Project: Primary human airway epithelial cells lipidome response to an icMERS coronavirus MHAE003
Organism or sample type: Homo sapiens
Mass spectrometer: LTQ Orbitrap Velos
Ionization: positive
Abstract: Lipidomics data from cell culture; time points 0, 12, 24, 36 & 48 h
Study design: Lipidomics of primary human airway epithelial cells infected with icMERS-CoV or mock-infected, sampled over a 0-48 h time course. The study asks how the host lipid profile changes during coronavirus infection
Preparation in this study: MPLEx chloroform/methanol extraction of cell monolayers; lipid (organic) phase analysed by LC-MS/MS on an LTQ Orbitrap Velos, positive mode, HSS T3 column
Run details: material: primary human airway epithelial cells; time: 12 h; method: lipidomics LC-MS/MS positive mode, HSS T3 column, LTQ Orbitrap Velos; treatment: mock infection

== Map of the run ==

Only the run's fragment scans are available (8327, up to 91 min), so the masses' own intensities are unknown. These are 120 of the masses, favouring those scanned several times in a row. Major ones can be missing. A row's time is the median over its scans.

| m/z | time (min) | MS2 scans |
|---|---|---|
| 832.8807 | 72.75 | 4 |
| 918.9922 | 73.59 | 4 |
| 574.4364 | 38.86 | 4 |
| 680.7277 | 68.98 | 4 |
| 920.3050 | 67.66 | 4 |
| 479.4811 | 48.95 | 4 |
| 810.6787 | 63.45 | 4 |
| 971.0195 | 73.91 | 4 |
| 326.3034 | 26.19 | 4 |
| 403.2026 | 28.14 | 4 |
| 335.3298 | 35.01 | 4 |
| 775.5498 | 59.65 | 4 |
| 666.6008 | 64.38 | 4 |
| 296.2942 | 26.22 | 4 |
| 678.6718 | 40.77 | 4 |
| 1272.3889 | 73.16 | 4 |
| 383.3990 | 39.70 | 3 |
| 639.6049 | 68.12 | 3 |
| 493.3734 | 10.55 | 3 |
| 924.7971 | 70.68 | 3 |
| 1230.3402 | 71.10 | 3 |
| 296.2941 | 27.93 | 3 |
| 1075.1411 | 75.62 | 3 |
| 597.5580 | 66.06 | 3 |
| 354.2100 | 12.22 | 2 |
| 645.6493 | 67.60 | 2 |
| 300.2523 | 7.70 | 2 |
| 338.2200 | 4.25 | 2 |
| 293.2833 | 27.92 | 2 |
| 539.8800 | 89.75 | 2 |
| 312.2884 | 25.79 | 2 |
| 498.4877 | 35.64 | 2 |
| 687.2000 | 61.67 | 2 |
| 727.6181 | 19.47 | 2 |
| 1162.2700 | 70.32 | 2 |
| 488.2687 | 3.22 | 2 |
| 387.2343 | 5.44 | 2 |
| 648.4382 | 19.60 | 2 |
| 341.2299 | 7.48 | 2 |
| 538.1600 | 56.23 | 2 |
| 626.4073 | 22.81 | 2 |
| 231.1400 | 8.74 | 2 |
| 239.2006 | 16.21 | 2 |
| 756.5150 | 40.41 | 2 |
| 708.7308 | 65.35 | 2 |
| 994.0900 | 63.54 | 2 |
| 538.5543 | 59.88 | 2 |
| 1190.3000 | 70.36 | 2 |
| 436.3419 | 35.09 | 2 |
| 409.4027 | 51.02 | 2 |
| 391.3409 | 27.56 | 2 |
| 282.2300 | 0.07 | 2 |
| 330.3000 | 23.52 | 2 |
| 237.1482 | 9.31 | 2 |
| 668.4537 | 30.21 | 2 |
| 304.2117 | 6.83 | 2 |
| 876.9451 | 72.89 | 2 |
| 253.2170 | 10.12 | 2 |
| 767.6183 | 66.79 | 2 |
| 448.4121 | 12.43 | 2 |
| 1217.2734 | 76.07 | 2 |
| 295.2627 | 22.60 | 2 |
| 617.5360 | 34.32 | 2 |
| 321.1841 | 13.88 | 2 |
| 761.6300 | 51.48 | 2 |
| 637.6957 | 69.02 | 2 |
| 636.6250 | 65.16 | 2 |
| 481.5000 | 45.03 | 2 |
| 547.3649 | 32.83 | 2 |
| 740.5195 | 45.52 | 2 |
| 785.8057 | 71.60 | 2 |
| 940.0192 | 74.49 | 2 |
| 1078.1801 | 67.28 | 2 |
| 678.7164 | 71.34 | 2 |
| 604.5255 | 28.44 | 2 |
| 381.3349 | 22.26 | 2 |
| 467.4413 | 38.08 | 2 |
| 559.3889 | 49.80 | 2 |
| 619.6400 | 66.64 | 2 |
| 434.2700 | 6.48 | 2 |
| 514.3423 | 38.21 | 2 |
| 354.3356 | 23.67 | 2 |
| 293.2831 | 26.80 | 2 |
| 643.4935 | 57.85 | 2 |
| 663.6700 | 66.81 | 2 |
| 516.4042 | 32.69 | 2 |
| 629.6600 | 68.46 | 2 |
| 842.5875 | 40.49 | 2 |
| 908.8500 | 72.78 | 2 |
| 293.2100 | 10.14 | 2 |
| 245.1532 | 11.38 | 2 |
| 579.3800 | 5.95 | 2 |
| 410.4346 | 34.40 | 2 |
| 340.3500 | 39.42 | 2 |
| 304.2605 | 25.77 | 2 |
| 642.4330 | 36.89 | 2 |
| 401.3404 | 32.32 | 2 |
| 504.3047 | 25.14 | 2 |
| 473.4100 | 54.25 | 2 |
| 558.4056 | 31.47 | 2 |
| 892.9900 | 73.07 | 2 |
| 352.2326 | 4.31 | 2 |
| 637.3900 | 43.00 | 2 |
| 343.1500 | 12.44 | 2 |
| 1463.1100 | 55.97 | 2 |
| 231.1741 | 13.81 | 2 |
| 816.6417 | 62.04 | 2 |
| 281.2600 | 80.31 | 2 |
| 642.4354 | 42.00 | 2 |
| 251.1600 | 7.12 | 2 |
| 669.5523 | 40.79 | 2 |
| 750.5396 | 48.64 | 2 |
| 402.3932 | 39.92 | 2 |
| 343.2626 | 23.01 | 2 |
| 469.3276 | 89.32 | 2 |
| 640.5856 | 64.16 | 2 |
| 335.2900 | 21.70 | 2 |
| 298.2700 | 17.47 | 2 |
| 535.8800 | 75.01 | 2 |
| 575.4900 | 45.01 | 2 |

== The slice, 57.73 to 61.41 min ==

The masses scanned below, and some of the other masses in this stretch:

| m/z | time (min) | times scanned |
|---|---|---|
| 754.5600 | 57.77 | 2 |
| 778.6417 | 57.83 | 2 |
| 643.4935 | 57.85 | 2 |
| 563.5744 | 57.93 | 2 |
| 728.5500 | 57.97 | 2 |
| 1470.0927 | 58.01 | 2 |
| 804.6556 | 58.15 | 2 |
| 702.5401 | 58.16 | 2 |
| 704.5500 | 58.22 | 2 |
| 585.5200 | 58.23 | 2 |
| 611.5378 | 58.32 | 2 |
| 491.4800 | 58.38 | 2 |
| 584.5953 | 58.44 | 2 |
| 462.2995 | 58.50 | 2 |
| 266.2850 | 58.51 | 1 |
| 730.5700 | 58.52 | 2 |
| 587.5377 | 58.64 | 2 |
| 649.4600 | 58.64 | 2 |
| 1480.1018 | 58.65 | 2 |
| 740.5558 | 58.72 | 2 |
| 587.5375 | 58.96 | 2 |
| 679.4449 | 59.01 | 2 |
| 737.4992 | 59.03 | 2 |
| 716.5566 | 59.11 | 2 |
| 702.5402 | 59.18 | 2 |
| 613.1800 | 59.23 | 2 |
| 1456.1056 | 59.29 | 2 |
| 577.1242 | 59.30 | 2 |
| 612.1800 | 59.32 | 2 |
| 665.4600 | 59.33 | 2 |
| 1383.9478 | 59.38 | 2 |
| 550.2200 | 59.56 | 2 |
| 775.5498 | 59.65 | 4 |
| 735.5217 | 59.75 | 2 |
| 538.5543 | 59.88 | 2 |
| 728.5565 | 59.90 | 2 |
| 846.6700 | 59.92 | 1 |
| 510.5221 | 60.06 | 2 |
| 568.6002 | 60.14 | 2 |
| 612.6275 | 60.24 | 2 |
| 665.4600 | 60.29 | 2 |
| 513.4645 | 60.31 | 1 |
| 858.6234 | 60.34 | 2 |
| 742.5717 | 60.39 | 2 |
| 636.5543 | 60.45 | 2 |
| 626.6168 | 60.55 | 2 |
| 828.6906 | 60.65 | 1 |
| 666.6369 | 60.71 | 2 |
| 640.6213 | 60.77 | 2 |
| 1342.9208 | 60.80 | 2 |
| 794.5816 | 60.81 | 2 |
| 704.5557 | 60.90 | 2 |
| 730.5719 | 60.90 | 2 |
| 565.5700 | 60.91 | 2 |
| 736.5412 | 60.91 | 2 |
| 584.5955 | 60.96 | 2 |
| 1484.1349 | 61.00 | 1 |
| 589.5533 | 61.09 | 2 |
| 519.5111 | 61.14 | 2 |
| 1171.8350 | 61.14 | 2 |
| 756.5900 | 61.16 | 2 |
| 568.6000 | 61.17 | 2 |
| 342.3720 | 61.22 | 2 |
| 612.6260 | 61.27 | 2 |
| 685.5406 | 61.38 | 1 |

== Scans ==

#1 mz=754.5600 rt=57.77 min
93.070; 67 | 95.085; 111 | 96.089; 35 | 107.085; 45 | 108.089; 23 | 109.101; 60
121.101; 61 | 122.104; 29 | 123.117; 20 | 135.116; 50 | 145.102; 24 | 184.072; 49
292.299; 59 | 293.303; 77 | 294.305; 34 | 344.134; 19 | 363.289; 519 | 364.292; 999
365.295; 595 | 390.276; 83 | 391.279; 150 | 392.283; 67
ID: Fragments with one fitting formula: 121.101 C9H13+, 109.101 C8H13+, 95.085 C7H11+, 93.070 C7H9+.

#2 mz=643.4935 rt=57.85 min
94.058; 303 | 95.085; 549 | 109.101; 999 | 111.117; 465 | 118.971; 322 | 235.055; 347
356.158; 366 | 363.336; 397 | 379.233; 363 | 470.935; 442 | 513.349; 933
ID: Best ion formula, uncertain: C40H67O6+. A better scan would help confirm this.

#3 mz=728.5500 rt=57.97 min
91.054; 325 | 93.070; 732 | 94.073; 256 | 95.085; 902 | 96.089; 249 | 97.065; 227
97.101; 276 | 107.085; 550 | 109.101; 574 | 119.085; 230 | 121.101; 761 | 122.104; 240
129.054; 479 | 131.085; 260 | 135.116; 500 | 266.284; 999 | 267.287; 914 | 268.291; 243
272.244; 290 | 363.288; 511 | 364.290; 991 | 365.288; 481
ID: Fragments with one fitting formula: 135.116 C10H15+, 131.085 C10H11+, 121.101 C9H13+, 119.085 C9H11+, 109.101 C8H13+, 107.085 C8H11+, 97.101 C7H13+, 95.085 C7H11+, 93.070 C7H9+, 91.054 C7H7+. Possible markers: 91.054 (benzyl or tropylium).

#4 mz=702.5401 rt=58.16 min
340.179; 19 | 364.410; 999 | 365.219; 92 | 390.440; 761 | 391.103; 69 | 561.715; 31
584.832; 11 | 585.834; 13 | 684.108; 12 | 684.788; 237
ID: The ion is C39H77NO7P+. A better scan would help confirm this. Some main peaks are unassigned, so the spectrum may be mixed.

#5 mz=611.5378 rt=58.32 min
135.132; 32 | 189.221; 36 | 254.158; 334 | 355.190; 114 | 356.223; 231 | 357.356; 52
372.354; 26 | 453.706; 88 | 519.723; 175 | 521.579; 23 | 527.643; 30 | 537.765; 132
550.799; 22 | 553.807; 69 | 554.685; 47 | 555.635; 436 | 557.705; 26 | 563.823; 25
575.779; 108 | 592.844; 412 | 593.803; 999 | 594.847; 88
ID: Reads as inorganic or metal-containing ion. Estimated probability 0.65.

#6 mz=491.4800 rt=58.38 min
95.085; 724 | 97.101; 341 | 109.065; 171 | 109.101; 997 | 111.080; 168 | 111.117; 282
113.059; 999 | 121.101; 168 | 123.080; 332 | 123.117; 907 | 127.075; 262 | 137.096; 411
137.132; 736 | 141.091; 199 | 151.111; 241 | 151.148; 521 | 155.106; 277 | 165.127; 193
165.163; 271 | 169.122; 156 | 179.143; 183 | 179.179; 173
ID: Best ion formula, uncertain: C33H63O2+. Estimated probability 0.79.
Peak assignments:
95.085: C7H11+
97.101: C7H13+
109.065: C7H9O+
109.101: C8H13+
111.080: C7H11O+
111.117: C8H15+
113.059: C6H9O2+
121.101: C9H13+
123.080: C8H11O+
123.117: C9H15+
127.075: C7H11O2+
137.096: C9H13O+
137.132: C10H17+
141.091: C8H13O2+
151.111: C10H15O+
151.148: C11H19+
155.106: C9H15O2+
165.127: C11H17O+
165.163: C12H21+
169.122: C10H17O2+
179.143: C12H19O+
179.179: C13H23+

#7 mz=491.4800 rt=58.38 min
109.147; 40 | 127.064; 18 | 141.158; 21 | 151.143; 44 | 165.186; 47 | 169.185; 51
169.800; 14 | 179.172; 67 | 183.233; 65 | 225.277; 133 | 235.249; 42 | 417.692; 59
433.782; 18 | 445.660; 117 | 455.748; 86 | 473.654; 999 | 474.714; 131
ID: Best ion formula, uncertain: C33H63O2+. A better scan would help confirm this. Some main peaks are unassigned, so the spectrum may be mixed.

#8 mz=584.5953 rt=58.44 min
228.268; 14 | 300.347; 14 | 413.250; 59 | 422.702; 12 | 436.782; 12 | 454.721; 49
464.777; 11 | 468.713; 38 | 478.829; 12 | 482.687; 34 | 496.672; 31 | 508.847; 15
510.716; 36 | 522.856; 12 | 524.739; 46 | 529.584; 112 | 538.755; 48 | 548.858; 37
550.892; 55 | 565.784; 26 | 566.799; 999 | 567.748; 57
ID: Reads as inorganic or metal-containing ion. Estimated probability 0.65.

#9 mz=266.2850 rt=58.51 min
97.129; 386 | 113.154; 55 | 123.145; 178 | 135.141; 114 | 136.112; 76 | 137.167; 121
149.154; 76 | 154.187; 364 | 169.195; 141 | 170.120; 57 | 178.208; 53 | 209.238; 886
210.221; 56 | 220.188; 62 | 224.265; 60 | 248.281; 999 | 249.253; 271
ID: Fragments with one fitting formula: 169.195 C12H25+.

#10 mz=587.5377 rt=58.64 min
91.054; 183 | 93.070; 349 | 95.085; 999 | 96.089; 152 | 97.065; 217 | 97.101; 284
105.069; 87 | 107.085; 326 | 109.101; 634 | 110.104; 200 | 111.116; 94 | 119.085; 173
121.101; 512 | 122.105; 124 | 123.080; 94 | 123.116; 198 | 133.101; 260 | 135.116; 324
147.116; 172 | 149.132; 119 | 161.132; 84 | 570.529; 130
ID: Best ion formula, uncertain: C39H71O3+. Estimated probability 0.71.
Peak assignments:
91.054: C7H7+
93.070: C7H9+
95.085: C7H11+
97.065: C6H9O+
97.101: C7H13+
105.069: C8H9+
107.085: C8H11+
109.101: C8H13+
111.116: C8H15+
119.085: C9H11+
121.101: C9H13+
123.080: C8H11O+
123.116: C9H15+
133.101: C10H13+
135.116: C10H15+
147.116: C11H15+
149.132: C11H17+
161.132: C12H17+

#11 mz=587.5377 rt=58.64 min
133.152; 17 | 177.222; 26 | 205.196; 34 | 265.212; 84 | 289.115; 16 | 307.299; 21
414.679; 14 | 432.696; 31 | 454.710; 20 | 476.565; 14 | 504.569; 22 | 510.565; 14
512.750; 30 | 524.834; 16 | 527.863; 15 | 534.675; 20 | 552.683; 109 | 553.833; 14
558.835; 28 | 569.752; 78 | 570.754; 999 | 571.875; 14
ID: Reads as inorganic or metal-containing ion. Estimated probability 0.65.

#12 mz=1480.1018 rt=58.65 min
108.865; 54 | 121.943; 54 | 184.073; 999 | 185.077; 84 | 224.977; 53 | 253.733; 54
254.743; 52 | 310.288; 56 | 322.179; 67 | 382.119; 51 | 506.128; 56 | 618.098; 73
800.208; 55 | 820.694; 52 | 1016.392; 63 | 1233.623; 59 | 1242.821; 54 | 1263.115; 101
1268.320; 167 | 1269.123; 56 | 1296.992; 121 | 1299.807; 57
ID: Best ion formula, uncertain: C84H157N2O14P2+.
Peak assignments:
184.073: C5H15NO4P+
322.179: C21H24NO2+

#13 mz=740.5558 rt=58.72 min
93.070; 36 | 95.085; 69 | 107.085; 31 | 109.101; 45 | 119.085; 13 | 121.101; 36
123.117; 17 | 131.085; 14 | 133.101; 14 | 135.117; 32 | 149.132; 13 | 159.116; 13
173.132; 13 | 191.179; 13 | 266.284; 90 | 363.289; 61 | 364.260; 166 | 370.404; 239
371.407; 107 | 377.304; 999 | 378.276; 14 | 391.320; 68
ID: The ion is C42H79NO7P+. Estimated probability 0.99. Class: Glycerophospholipids.
Peak assignments:
95.085: C7H11+
109.101: C8H13+
266.284: C18H36N+
363.289: C23H39O3+
364.260: C18H39NO4P+
370.404: C24H52NO+
377.304: C24H41O3+
391.320: C25H43O3+

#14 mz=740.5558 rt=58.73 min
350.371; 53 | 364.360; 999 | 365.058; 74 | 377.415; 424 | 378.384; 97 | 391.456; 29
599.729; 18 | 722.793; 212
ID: Best ion formula, uncertain: C42H79NO7P+.

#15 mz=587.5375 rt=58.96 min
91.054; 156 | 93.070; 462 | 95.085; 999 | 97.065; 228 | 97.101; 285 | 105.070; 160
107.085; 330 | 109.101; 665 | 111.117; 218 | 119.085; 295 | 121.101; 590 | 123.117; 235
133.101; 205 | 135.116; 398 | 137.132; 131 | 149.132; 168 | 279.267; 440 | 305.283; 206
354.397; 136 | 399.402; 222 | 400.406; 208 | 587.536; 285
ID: Best ion formula, uncertain: C39H71O3+. Estimated probability 0.71.
Peak assignments:
91.054: C7H7+
93.070: C7H9+
95.085: C7H11+
97.065: C6H9O+
97.101: C7H13+
105.070: C8H9+
107.085: C8H11+
109.101: C8H13+
111.117: C8H15+
119.085: C9H11+
121.101: C9H13+
123.117: C9H15+
133.101: C10H13+
135.116: C10H15+
137.132: C10H17+
149.132: C11H17+
279.267: C19H35O+
305.283: C21H37O+
400.406: C29H52+•
587.536: precursor

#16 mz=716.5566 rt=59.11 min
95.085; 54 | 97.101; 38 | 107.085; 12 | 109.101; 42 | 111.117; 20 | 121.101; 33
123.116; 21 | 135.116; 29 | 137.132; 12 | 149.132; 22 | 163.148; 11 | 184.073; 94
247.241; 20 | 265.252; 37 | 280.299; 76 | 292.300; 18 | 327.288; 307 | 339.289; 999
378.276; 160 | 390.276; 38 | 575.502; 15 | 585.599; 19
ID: The ion is C40H79NO7P+. Estimated probability 1.00.
Peak assignments:
95.085: C7H11+
109.101: C8H13+
184.073: C5H15NO4P+
280.299: C19H38N+
327.288: C20H39O3+
339.289: C21H39O3+
378.276: C19H41NO4P+

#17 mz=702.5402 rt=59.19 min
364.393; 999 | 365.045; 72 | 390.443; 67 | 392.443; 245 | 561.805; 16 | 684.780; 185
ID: Likely the lipid PE 34:0 (C39H78NO8P, [M+H-H2O]+). A better scan would help confirm this. Estimated probability 0.76.
Peak assignments:
364.393: C25H50N+

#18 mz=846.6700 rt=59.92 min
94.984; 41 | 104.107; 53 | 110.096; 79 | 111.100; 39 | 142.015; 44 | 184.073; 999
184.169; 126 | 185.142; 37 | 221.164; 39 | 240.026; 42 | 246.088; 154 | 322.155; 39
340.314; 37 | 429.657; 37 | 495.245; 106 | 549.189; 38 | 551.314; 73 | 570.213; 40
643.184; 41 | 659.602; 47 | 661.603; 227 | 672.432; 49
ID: Fragments with one fitting formula: 110.096 C7H12N+, 104.107 C5H14NO+.

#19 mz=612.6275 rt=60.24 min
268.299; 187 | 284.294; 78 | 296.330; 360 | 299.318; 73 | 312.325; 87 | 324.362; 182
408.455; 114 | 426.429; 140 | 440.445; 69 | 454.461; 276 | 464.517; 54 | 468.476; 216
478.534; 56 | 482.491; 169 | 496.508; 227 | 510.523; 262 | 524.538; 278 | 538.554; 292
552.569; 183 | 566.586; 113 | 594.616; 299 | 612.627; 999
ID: Formula C39H81NO3 ([M+H]+), rings plus double bonds: 0. No structure assigned.
Peak assignments:
268.299: C18H38N+
284.294: C18H38NO+
296.330: C20H42N+
312.325: C20H42NO+
324.362: C22H46N+
408.455: C28H58N+
426.429: C27H56NO2+ (loss of C12H26O)
440.445: C28H58NO2+ (loss of C11H24O)
454.461: C29H60NO2+ (loss of C10H22O)
464.517: C32H66N+ (loss of C7H16O3)
468.476: C30H62NO2+ (loss of C9H20O)
478.534: C33H68N+ (loss of C6H14O3)
482.491: C31H64NO2+ (loss of C8H18O)
496.508: C32H66NO2+ (loss of C7H16O)
510.523: C33H68NO2+ (loss of C6H14O)
524.538: C34H70NO2+ (loss of C5H12O)
538.554: C35H72NO2+ (loss of C4H10O)
552.569: C36H74NO2+ (loss of C3H8O)
566.586: C37H76NO2+ (loss of C2H6O)
594.616: C39H80NO2+ (loss of H2O)
612.627: precursor

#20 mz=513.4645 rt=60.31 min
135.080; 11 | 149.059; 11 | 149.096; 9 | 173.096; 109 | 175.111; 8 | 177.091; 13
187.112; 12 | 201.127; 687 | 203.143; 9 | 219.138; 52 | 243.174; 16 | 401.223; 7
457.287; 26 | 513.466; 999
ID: Level 4: C35H60O2 | [M+H]+.
Peak assignments:
173.096: C12H13O+
201.127: C14H17O+
219.138: C14H19O2+
513.466: precursor

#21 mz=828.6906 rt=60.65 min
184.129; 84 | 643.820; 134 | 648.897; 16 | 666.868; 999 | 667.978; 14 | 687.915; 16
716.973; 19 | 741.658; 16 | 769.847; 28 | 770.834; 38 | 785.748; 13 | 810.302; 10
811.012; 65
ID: The ion is C48H94NO9+. A better scan would help confirm this. Some main peaks are unassigned, so the spectrum may be mixed.

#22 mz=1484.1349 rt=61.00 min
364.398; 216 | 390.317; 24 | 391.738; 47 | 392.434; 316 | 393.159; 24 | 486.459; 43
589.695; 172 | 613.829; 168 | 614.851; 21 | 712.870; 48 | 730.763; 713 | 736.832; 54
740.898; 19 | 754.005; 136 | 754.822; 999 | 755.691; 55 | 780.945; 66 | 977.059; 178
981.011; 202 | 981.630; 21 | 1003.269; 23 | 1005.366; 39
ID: Best ion formula, uncertain: C84H161N2O14P2+. Another ion of the same compound would help confirm this. Some main peaks are unassigned, so the spectrum may be mixed.

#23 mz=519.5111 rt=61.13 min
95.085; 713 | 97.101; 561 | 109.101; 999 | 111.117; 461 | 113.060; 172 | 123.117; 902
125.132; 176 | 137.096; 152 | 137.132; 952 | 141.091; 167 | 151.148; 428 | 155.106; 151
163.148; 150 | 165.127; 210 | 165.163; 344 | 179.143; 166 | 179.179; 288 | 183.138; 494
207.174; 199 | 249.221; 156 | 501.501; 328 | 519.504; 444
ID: C35H67O2+; most likely C35H66O2 as [M+H]+. No structure assigned. Estimated probability 0.81.
Peak assignments:
95.085: C7H11+
97.101: C7H13+
109.101: C8H13+
111.117: C8H15+
113.060: C6H9O2+
123.117: C9H15+
125.132: C9H17+
137.096: C9H13O+
137.132: C10H17+
141.091: C8H13O2+
151.148: C11H19+
155.106: C9H15O2+
163.148: C12H19+
165.127: C11H17O+
165.163: C12H21+
179.143: C12H19O+
179.179: C13H23+
183.138: C11H19O2+
207.174: C14H23O+
249.221: C17H29O+
501.501: C35H65O+ (loss of H2O)
Ranked candidates for C35H66O2 [M+H]+:
0.12 CCCCCCCCCCCCCCCCCCCCCCCCCCCCCCC1=CC(C)OC1=O (in silico)
0.88 other

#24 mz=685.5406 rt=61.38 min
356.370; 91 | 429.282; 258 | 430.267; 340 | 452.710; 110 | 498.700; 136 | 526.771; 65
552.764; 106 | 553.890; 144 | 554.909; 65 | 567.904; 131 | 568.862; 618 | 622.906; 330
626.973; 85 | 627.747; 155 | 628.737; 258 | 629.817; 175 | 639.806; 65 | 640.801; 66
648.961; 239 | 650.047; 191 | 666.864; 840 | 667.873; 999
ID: Reads as inorganic or metal-containing ion. Estimated probability 0.65.

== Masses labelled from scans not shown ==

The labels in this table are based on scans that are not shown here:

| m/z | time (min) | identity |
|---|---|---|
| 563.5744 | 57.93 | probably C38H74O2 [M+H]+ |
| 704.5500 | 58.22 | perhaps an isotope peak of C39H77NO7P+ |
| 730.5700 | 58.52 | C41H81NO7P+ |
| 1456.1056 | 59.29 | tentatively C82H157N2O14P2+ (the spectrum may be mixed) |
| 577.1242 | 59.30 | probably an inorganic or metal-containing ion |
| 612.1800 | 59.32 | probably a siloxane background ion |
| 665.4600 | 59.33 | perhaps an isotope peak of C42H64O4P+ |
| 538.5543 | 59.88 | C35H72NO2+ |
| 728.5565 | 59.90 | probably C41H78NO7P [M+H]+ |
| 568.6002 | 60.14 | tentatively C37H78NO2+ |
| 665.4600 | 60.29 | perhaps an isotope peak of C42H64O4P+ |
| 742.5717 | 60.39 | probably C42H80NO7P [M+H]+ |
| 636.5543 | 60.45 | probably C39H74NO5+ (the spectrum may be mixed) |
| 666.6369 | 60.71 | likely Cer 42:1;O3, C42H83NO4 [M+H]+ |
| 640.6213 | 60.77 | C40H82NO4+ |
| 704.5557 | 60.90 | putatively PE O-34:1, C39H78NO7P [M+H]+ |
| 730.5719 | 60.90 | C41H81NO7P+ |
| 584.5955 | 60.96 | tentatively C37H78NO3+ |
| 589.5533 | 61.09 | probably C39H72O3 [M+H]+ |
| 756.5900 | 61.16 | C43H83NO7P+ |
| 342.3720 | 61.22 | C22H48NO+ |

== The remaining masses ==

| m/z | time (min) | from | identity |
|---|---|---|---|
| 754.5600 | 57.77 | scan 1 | unknown |
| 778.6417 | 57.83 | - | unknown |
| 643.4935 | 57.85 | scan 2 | tentatively C40H67O6+ |
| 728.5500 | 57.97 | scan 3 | unknown |
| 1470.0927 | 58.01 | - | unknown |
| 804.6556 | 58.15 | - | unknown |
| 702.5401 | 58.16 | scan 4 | probably C39H77NO7P+ (the spectrum may be mixed) |
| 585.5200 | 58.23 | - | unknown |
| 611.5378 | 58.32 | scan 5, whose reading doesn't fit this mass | unknown |
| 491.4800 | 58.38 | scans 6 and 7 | tentatively C33H63O2+ |
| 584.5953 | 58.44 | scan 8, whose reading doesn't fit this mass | unknown |
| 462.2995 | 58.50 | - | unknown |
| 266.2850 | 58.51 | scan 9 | unknown |
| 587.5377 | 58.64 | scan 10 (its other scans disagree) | tentatively C39H71O3+ |
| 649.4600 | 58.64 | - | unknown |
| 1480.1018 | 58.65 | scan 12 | tentatively C84H157N2O14P2+ |
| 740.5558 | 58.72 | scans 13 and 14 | C42H79NO7P+ |
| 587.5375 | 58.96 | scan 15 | tentatively C39H71O3+ |
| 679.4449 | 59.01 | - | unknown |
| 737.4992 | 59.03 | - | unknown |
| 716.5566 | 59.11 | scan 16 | C40H79NO7P+ |
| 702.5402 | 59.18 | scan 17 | likely PE 34:0, C39H78NO8P [M+H-H2O]+ |
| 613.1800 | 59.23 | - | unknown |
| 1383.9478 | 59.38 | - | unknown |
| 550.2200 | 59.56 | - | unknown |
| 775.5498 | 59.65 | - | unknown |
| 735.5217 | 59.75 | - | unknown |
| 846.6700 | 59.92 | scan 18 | unknown |
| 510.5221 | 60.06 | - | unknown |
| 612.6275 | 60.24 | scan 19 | probably C39H81NO3 [M+H]+ |
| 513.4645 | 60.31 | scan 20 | probably C35H60O2 [M+H]+ |
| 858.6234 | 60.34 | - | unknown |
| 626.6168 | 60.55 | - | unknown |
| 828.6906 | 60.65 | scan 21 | probably C48H94NO9+ (the spectrum may be mixed) |
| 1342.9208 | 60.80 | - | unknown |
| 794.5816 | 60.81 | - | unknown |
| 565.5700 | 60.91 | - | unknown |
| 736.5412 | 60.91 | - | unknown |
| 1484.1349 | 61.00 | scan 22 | tentatively C84H161N2O14P2+ (the spectrum may be mixed) |
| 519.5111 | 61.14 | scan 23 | probably C35H66O2 [M+H]+ |
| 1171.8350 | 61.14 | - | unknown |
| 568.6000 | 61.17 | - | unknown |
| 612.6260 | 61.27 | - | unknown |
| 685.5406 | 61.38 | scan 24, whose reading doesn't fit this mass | unknown |